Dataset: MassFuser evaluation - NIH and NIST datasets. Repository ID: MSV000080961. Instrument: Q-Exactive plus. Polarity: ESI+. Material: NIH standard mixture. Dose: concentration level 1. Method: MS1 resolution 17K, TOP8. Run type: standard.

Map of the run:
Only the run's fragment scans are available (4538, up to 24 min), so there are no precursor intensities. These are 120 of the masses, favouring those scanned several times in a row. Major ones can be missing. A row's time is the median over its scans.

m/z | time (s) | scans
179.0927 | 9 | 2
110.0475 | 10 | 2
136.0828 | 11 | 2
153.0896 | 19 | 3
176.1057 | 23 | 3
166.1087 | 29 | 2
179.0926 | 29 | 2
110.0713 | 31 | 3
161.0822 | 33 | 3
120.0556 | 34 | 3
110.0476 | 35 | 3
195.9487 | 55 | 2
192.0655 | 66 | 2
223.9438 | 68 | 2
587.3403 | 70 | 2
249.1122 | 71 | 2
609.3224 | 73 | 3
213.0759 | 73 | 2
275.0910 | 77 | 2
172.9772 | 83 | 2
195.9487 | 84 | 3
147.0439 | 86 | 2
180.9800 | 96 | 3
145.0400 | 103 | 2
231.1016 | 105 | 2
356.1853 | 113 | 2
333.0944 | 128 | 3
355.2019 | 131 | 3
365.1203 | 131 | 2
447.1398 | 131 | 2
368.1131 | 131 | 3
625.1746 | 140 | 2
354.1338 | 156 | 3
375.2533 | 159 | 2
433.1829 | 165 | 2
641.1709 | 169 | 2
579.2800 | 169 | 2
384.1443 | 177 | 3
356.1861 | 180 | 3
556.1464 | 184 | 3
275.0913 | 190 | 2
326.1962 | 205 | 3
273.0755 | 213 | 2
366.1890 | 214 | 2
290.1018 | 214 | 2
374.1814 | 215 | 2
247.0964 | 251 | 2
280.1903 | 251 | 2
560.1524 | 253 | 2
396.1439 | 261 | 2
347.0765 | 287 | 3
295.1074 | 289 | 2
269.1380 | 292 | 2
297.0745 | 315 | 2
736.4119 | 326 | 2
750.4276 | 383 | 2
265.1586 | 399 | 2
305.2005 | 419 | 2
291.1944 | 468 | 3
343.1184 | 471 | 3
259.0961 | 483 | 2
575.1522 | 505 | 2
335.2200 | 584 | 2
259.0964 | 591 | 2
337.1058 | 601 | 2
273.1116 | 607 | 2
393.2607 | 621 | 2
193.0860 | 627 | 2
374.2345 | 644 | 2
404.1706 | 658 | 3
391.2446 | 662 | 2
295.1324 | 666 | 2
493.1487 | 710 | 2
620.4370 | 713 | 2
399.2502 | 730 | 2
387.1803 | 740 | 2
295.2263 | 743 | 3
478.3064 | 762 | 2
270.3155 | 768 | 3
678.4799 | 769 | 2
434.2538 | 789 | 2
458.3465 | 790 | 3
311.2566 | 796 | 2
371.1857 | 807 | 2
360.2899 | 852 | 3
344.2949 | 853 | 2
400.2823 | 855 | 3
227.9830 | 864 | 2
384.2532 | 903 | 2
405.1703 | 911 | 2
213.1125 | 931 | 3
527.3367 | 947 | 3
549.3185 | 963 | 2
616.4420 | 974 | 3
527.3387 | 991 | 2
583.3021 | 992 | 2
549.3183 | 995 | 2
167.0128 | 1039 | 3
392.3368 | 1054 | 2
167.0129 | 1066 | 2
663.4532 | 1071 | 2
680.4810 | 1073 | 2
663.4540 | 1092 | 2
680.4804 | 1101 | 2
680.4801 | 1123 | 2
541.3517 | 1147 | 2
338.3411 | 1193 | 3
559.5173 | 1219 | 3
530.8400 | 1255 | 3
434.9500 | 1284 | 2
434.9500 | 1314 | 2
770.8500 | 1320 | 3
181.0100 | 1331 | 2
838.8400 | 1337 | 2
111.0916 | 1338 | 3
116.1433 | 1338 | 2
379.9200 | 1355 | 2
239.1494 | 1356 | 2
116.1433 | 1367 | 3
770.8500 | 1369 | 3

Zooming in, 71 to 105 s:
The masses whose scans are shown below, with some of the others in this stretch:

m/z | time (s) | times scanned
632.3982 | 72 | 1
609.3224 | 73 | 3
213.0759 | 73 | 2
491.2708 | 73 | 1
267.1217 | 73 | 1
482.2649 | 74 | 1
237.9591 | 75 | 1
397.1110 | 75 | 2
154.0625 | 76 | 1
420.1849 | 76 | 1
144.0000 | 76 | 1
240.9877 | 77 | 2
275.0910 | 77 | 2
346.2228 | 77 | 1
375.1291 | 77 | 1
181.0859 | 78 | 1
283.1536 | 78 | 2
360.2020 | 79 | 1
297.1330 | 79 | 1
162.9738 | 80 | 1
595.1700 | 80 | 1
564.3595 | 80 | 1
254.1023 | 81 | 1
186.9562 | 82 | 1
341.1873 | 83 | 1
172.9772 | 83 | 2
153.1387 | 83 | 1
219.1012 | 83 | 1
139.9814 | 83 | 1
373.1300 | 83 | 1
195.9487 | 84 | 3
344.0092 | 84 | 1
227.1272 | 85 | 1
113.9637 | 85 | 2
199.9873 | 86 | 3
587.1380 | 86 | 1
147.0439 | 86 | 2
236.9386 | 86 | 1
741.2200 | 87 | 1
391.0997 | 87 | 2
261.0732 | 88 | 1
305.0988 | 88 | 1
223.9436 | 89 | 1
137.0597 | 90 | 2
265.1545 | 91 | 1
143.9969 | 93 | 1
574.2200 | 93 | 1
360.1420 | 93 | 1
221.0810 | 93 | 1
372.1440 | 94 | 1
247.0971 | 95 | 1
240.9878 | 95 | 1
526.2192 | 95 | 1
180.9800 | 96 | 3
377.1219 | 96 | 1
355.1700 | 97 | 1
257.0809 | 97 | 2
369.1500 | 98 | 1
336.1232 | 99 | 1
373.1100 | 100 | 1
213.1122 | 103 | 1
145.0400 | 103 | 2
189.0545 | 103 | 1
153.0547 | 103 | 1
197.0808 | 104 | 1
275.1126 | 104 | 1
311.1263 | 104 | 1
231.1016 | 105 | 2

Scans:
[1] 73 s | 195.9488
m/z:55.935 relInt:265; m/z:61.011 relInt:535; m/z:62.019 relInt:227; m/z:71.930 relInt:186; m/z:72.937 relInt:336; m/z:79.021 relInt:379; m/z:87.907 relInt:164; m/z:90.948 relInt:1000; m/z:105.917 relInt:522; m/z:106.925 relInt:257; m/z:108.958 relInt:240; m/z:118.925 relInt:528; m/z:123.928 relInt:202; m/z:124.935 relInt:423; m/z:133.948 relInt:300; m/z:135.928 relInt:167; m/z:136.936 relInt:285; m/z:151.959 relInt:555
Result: Reads as inorganic or metal-containing ion.

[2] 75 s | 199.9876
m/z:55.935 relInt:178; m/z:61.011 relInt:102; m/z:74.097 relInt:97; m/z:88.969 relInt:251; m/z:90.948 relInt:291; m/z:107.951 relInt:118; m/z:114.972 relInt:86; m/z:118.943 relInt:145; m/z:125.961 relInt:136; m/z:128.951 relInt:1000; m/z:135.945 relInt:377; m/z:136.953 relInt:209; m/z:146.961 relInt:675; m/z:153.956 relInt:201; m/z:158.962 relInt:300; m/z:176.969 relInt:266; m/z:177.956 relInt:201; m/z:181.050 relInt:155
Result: Reads as inorganic or metal-containing ion.

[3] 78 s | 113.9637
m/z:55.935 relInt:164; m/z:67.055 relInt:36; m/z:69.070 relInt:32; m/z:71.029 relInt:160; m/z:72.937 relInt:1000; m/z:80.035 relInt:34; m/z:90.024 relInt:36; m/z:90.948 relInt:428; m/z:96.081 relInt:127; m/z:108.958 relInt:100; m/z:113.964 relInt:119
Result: Probably not a sample metabolite as such: iron adduct ion, FeC2H4NO+.

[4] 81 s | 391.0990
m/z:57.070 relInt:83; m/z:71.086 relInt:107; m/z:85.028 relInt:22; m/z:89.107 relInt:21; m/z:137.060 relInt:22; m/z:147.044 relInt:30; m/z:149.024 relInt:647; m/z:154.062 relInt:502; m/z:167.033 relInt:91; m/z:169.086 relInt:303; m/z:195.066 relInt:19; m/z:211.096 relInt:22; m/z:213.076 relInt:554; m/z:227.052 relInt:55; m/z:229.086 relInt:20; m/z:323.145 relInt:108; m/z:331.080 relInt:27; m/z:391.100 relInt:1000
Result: Small ions: 71.086 C5H11+, 57.070 C4H9+. Tentative formulas, best first: C15H23N2O6S2+ 0.14; C17H20NaO9+ 0.11.

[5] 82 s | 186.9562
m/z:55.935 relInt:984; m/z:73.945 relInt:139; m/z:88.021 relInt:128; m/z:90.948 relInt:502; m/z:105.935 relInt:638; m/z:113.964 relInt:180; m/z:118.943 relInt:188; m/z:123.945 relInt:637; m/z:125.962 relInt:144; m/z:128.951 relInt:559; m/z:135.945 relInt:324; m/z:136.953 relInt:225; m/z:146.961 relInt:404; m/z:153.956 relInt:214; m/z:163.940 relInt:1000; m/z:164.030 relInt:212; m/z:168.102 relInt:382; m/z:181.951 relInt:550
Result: Reads as inorganic or metal-containing ion.

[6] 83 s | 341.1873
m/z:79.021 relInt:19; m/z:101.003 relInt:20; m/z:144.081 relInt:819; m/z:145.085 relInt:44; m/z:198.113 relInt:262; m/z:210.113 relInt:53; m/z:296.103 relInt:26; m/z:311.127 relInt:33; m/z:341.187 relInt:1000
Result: [M+H]+ of C20H24N2O3; best candidate, uncertain: Yohimbic Acid, O=C(O)C1C(O)CCC2CN3CCc4c([nH]c5ccccc45)C3CC21.
Peaks:
  341.187 = C20H25N2O3+ precursor
  210.113 = C11H16NO3+
  198.113 = C10H16NO3+
  144.081 = C10H10N+
Chance of each structure for C20H24N2O3 [M+H]+:
  Yohimbic Acid, O=C(O)C1C(O)CCC2CN3CCc4c([nH]c5ccccc45)C3CC21 (0.52)
  O=C(O)C1CCCC2CN3CCc4c([nH]c5ccccc45)C3C(O)C21 (0.07)
  CC1OCC(C(=O)O)C2CC3c4[nH]c5ccccc5c4CCN3CC12 (in silico) (0.04)
  not listed (0.37)

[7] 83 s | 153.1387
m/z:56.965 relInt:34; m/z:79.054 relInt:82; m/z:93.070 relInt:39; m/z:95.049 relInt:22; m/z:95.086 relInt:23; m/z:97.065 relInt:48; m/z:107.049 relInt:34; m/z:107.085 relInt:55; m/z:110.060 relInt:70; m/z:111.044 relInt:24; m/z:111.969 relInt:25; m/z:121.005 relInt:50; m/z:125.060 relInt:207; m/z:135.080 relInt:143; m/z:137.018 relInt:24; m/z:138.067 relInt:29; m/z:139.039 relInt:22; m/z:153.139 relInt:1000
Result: Tentative composition C9H17N2+.

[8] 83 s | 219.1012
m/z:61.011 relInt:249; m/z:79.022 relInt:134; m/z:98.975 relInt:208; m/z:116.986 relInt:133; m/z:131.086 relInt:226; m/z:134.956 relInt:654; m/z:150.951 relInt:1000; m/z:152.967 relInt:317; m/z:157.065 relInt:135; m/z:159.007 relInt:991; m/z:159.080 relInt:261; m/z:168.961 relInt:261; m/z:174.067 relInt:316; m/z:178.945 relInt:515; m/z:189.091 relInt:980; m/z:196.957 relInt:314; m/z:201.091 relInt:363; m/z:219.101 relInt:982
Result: Tentative composition C13H15O3+. Some main peaks are unassigned, so the spectrum may be mixed.

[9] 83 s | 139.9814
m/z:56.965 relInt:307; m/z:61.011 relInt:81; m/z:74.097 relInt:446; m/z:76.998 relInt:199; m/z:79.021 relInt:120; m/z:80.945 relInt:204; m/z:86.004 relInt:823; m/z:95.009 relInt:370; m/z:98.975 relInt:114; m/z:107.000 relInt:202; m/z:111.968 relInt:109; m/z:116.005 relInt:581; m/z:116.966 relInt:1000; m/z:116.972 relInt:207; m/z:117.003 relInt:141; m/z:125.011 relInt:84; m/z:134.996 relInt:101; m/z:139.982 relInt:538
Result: Reads as inorganic or metal-containing ion. A better scan would help confirm this.

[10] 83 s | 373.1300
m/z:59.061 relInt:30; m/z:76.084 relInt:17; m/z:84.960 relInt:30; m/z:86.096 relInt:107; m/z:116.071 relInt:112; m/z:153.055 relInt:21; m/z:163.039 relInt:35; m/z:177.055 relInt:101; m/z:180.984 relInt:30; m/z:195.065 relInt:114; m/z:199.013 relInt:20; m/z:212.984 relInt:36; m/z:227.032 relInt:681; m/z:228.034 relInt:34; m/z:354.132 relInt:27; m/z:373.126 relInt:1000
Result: Small ions: 116.071 C5H10NO2+, 86.096 C5H12N+. Commonly read as 86.096 (leucine or isoleucine immonium), though other structures fit.

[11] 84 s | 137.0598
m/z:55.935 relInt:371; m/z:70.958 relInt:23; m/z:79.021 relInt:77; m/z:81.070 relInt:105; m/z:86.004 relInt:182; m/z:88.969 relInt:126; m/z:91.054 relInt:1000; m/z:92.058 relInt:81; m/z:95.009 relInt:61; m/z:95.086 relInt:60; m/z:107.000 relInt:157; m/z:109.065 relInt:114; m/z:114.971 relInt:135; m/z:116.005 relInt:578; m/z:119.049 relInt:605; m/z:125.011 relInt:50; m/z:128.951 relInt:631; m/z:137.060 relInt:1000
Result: Tentative composition C8H9O2+. Possibly formed in the source.

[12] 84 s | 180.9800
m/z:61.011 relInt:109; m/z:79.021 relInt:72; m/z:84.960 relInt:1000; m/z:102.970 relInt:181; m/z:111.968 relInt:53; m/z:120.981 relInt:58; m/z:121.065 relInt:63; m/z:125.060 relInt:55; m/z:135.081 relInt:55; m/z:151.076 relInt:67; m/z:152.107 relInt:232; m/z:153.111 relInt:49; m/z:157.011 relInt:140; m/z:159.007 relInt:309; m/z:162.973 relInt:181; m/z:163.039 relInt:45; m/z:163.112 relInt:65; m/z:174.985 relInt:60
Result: Unknown.

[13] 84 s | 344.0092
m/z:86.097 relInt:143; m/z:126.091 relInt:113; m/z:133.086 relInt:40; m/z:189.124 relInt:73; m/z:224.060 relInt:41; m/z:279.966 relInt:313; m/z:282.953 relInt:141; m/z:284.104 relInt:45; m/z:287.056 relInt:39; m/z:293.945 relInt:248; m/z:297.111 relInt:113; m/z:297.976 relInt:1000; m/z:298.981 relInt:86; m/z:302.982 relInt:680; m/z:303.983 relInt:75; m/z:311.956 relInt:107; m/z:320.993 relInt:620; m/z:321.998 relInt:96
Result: Small ions: 126.091 C7H12NO+, 86.097 C5H12N+.

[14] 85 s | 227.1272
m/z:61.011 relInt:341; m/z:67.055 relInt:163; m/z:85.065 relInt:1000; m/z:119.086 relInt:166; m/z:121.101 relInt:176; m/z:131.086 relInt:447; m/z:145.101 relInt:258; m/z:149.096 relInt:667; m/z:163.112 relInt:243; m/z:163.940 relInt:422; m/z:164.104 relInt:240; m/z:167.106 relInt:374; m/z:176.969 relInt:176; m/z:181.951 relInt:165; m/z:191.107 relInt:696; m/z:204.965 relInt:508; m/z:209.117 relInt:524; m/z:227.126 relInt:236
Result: Ion C12H19O4+, likely [M+H]+ of C12H18O4; structure open.
Peaks:
  227.126 = C12H19O4+ precursor
  209.117 = C12H17O3+ (H2O lost)
  191.107 = C12H15O2+ (2 H2O lost)
  167.106 = C10H15O2+ (C2H4O2 lost)
  163.112 = C11H15O+ (CH2O2 + H2O lost)
  149.096 = C10H13O+ (C2H6O3 lost)
  145.101 = C11H13+
  131.086 = C10H11+
  121.101 = C9H13+
  119.086 = C9H11+
  85.065 = C5H9O+
  67.055 = C5H7+
Chance of each structure for C12H18O4 [M+H]+:
  12-hydroxyjasmonic acid, O=C(O)CC1CCC(=O)C1CC=CCCO (0.14)
  5-[2-(5-acetyloxolan-2-yl)ethyl]oxolan-2-one, CC(=O)C1CCC(CCC2CCC(=O)O2)O1 (0.03)
  not listed (0.83)

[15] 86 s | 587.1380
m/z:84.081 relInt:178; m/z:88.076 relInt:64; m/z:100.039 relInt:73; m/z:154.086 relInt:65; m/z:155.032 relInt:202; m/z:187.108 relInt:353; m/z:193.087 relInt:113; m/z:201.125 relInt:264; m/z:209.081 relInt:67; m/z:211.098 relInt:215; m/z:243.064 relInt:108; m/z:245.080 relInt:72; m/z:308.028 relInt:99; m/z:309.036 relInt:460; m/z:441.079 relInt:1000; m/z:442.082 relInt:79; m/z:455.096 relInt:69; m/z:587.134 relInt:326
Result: Mass differences fit C6H10O4 to 441.079. Small ions: 154.086 C8H12NO2+, 100.039 C4H6NO2+, 88.076 C4H10NO+, 84.081 C5H10N+. Commonly read as 84.081 (lysine or pipecolate immonium), though other structures fit.

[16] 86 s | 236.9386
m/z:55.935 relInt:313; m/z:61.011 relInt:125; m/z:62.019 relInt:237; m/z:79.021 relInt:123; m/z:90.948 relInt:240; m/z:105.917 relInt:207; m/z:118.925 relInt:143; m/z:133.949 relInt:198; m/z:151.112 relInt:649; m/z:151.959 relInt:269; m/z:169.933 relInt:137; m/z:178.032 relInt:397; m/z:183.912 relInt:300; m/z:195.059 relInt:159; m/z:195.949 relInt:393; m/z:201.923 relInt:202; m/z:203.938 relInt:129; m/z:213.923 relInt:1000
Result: Reads as inorganic or metal-containing ion.

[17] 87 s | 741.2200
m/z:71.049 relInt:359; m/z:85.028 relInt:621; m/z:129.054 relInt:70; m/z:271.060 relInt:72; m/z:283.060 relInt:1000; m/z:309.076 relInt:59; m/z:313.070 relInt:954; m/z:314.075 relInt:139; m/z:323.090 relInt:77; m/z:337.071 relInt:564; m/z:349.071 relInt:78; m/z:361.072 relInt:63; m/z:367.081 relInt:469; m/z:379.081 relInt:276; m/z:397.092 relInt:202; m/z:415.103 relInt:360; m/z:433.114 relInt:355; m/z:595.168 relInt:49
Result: Tentatively 7-O-[alpha-rhamnosyl-(1->2)-glucosyl]isovitexin, CC1OC(OC2C(Oc3cc4oc(-c5ccc(O)cc5)cc(=O)c4c(O)c3C3OC(CO)C(O)C(O)C3O)OC(CO)C(O)C2O)C(O)C(O)C1O or a related isomer (C33H40O19, [M+H]+). Likely class: Flavonoids.
Peaks:
  595.168 = C27H31O15+
  433.114 = C21H21O10+
  415.103 = C21H19O9+
  397.092 = C21H17O8+
  379.081 = C21H15O7+
  367.081 = C20H15O7+
  361.072 = C21H13O6+
  349.071 = C20H13O6+
  337.071 = C19H13O6+
  313.070 = C17H13O6+
  309.076 = C18H13O5+
  283.060 = C16H11O5+
  271.060 = C15H11O5+
  129.054 = C6H9O3+
  85.028 = C4H5O2+
  71.049 = C4H7O+
Chance of each structure for C33H40O19 [M+H]+:
  7-O-[alpha-rhamnosyl-(1->2)-glucosyl]isovitexin, CC1OC(OC2C(Oc3cc4oc(-c5ccc(O)cc5)cc(=O)c4c(O)c3C3OC(CO)C(O)C(O)C3O)OC(CO)C(O)C2O)C(O)C(O)C1O (0.21)
  CC1OC(OCC2OC(Oc3cc4oc(-c5ccc(O)cc5)cc(=O)c4c(O)c3C3OC(CO)C(O)C(O)C3O)C(O)C(O)C2O)C(O)C(O)C1O (0.04)
  not listed (0.75)

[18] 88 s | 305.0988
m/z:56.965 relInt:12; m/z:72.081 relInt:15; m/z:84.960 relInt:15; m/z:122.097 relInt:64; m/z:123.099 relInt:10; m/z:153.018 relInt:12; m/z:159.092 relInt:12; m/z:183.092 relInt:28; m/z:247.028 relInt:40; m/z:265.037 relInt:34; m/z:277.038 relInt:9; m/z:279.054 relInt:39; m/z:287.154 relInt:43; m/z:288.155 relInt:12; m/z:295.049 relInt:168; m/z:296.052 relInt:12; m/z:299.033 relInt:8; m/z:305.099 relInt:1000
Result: Small ions: 72.081 C4H10N+.

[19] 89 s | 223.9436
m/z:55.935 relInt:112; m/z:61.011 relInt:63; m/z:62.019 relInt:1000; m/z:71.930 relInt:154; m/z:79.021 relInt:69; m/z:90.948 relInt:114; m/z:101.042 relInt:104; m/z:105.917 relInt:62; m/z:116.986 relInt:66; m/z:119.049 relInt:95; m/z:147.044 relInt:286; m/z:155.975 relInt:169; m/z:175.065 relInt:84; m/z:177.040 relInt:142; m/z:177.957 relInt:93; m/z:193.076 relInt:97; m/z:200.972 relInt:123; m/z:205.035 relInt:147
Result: Reads as inorganic or metal-containing ion. A better scan would help confirm this.

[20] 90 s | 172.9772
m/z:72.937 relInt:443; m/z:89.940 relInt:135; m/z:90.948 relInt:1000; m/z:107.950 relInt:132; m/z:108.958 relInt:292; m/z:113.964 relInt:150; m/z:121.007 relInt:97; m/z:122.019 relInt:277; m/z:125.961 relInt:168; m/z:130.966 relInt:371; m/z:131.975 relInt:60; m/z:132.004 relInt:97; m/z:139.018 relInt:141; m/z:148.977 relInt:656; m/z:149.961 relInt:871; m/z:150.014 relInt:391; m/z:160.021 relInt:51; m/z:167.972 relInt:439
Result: Reads as inorganic or metal-containing ion.

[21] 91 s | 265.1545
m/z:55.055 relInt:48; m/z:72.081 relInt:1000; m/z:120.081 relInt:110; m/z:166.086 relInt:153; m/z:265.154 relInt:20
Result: Likely Valylphenylalanine, CC(C)C(N)C(=O)NC(Cc1ccccc1)C(=O)O or a close isomer (C14H20N2O3, [M+H]+). Likely class: Carboxylic acids and derivatives.
Peaks:
  265.154 = C14H21N2O3+ precursor
  166.086 = C9H12NO2+ (C5H9NO lost)
  120.081 = C8H10N+
  72.081 = C4H10N+
  55.055 = C4H7+

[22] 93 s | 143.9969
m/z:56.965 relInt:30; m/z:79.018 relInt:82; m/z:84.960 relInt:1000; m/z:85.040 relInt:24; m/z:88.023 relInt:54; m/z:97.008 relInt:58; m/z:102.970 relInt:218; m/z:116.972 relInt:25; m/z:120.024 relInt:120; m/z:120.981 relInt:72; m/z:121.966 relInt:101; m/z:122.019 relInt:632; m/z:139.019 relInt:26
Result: Reads as inorganic or metal-containing ion. A better scan would help confirm this.

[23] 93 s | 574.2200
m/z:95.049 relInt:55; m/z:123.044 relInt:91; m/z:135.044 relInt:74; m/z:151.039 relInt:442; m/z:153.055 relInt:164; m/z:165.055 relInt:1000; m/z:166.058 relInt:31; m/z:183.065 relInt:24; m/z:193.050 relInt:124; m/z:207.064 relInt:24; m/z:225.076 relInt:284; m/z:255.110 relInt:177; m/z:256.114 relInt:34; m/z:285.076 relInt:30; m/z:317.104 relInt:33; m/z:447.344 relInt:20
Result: Small ions: 153.055 C8H9O3+, 123.044 C7H7O2+, 95.049 C6H7O+.

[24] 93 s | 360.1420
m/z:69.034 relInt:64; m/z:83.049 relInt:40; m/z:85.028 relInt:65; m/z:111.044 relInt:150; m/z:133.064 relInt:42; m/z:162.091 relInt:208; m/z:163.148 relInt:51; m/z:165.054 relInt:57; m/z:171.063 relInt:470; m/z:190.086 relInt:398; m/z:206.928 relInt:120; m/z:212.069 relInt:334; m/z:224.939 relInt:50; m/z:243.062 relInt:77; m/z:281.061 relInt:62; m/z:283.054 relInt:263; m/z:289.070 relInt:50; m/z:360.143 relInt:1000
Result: Tentative composition C17H23NNaO6+. This ion alone may not settle the call.
Peaks:
  360.143 = C17H23NNaO6+ precursor
  289.070 = C13H14NaO6+ (C4H9N lost)
  243.062 = C12H12NaO4+
  212.069 = C11H11NNaO2+
  190.086 = C11H12NO2+
  171.063 = C6H12NaO4+
  165.054 = C9H9O3+
  163.148 = C12H19+
  162.091 = C10H12NO+
  133.064 = C9H9O+
  111.044 = C6H7O2+
  85.028 = C4H5O2+
  83.049 = C5H7O+
  69.034 = C4H5O+

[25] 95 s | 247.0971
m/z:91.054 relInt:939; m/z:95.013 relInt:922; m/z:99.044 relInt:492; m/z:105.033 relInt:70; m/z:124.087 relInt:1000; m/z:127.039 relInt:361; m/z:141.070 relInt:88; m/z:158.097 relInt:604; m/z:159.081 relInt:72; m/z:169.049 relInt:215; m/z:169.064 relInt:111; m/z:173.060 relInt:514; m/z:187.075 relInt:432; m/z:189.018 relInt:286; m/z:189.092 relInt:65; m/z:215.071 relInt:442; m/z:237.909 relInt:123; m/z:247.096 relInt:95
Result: Mass differences fit CH4O to 215.071, C2H4O2 to 187.075, C6H6 to 169.049. Small ions: 141.070 C11H9+, 127.039 C6H7O3+, 124.087 C6H10N3+, 95.013 C5H3O2+, 91.054 C7H7+. Commonly read as 91.054 (benzyl or tropylium), though other structures fit.

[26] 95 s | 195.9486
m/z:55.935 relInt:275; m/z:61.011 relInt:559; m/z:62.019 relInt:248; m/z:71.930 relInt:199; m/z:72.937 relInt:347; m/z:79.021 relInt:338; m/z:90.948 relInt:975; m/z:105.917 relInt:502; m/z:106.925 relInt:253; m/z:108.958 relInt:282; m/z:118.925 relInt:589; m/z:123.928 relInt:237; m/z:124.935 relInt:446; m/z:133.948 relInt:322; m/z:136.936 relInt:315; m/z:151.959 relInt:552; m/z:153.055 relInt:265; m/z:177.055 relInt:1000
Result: Reads as inorganic or metal-containing ion.

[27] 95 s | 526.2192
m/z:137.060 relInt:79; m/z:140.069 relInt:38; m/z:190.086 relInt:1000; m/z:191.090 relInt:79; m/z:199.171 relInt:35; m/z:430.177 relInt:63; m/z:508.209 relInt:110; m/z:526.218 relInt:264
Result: Mass differences fit H2O to 508.209.

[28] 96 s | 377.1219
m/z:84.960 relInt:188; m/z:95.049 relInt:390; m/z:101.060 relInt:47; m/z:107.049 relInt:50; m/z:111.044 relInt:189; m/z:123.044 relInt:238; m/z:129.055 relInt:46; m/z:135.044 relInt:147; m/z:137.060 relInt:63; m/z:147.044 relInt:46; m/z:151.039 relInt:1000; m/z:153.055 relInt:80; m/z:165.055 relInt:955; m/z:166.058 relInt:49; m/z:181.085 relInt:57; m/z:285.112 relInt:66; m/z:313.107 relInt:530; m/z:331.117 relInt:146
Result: Tentative composition C19H21O8+.
Peaks:
  331.117 = C18H19O6+ (CH2O2 lost)
  313.107 = C18H17O5+ (CH2O2 + H2O lost)
  285.112 = C17H17O4+ (C2H4O4 lost)
  165.055 = C9H9O3+
  153.055 = C8H9O3+
  151.039 = C8H7O3+
  147.044 = C9H7O2+
  137.060 = C8H9O2+
  135.044 = C8H7O2+
  129.055 = C6H9O3+
  123.044 = C7H7O2+
  111.044 = C6H7O2+
  107.049 = C7H7O+
  101.060 = C5H9O2+
  95.049 = C6H7O+

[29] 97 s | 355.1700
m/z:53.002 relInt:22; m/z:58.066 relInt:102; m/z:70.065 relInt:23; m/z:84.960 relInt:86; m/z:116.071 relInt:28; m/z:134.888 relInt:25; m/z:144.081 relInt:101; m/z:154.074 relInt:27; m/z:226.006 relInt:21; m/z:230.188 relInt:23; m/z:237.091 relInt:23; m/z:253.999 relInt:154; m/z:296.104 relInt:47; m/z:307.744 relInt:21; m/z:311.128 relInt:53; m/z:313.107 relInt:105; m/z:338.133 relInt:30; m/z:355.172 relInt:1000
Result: Small ions: 144.081 C10H10N+, 116.071 C5H10NO2+, 70.065 C4H8N+, 58.066 C3H8N+. Commonly read as 70.065 (proline immonium), though other structures fit.

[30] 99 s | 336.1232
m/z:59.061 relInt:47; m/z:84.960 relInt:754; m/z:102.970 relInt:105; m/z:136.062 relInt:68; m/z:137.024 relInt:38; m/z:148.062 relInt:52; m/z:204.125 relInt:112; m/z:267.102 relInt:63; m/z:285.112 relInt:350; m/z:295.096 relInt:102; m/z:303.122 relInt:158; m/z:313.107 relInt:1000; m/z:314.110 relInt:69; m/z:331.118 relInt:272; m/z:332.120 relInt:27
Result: Probably not a sample metabolite as such: calcium adduct ion, CaC14H22N3O4+.

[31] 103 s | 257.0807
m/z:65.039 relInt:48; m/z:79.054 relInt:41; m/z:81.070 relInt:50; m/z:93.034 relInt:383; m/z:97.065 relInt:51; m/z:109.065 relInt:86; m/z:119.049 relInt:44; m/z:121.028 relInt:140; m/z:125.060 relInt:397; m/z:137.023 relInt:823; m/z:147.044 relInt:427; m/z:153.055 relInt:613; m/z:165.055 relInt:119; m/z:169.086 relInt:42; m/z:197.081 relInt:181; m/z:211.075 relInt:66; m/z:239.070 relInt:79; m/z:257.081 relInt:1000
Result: Ion formula C15H13O4+; adduct and structure open. A better scan would help confirm this.
Peaks:
  257.081 = C15H13O4+ precursor
  239.070 = C15H11O3+ (H2O lost)
  211.075 = C14H11O2+ (CH2O2 lost)
  165.055 = C9H9O3+ (C6H4O lost)
  153.055 = C8H9O3+
  147.044 = C9H7O2+
  137.023 = C7H5O3+
  125.060 = C7H9O2+
  121.028 = C7H5O2+
  119.049 = C8H7O+
  109.065 = C7H9O+
  93.034 = C6H5O+
  79.054 = C6H7+
  65.039 = C5H5+

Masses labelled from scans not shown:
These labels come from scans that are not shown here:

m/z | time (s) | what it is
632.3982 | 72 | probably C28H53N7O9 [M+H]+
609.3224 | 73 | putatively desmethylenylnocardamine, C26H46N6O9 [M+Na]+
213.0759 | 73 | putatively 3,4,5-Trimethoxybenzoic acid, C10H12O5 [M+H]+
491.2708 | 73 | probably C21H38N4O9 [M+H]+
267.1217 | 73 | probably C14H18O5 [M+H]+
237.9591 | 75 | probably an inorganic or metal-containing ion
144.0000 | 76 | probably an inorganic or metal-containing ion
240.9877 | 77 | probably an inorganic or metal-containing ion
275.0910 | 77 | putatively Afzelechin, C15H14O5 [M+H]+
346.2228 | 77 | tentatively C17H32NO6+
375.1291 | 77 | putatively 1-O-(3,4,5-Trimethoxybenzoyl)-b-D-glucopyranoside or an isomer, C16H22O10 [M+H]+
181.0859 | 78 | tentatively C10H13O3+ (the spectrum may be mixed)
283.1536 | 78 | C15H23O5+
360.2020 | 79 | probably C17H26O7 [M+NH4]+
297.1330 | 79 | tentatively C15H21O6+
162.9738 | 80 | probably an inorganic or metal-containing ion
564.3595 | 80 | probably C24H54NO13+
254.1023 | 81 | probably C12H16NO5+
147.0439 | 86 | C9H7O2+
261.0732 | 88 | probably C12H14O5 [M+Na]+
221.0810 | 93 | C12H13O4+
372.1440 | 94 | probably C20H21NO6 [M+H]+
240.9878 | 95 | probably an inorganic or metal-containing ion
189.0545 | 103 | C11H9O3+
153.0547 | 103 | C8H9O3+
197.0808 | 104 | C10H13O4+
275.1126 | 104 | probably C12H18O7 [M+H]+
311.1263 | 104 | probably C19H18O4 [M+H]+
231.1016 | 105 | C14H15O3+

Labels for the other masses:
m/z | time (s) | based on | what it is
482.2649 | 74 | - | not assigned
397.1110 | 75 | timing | probably [M+Na]+ of the molecule that gives 375.1291 (C16H22O10)
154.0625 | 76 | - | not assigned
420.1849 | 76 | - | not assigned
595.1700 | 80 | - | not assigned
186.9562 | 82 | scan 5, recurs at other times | probably an inorganic or metal-containing ion (perhaps background, or a peak's tail)
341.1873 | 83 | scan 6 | tentatively Yohimbic Acid, C20H24N2O3 [M+H]+
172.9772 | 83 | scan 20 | probably an inorganic or metal-containing ion
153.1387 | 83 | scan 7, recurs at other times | tentatively C9H17N2+ (perhaps background, or a peak's tail)
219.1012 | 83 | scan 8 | tentatively C13H15O3+ (the spectrum may be mixed)
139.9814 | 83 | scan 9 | probably an inorganic or metal-containing ion
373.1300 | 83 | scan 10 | not assigned
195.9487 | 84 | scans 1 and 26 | probably an inorganic or metal-containing ion
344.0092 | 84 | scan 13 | not assigned
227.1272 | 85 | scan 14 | probably C12H18O4 [M+H]+
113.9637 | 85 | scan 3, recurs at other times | probably an iron adduct ion (perhaps background, or a peak's tail)
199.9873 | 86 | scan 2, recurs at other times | probably an inorganic or metal-containing ion (perhaps background, or a peak's tail)
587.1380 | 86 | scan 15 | not assigned
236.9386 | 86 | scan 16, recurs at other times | probably an inorganic or metal-containing ion (perhaps background, or a peak's tail)
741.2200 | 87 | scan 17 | tentatively 7-O-[alpha-rhamnosyl-(1->2)-glucosyl]isovitexin or an isomer, C33H40O19 [M+H]+
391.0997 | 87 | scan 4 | not assigned
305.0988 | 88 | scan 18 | not assigned
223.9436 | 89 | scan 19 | probably an inorganic or metal-containing ion
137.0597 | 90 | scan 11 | tentatively C8H9O2+
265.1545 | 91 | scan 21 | likely Valylphenylalanine or an isomer, C14H20N2O3 [M+H]+
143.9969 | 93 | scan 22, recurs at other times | probably an inorganic or metal-containing ion (perhaps background, or a peak's tail)
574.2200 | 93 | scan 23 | not assigned
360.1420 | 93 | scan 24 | tentatively C17H23NNaO6+
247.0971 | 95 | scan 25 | not assigned
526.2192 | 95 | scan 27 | not assigned
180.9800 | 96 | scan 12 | not assigned
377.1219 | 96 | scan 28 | tentatively C19H21O8+
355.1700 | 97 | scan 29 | not assigned
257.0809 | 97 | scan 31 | probably C15H13O4+
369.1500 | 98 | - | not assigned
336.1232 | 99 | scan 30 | probably a calcium adduct ion
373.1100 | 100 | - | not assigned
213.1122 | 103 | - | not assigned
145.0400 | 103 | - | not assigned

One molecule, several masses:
- At 77 s, 2 masses probably come from one molecule, putatively 1-O-(3,4,5-Trimethoxybenzoyl)-b-D-glucopyranoside or an isomer (C16H22O10): 375.1291 [M+H]+ and 397.1110 [M+Na]+.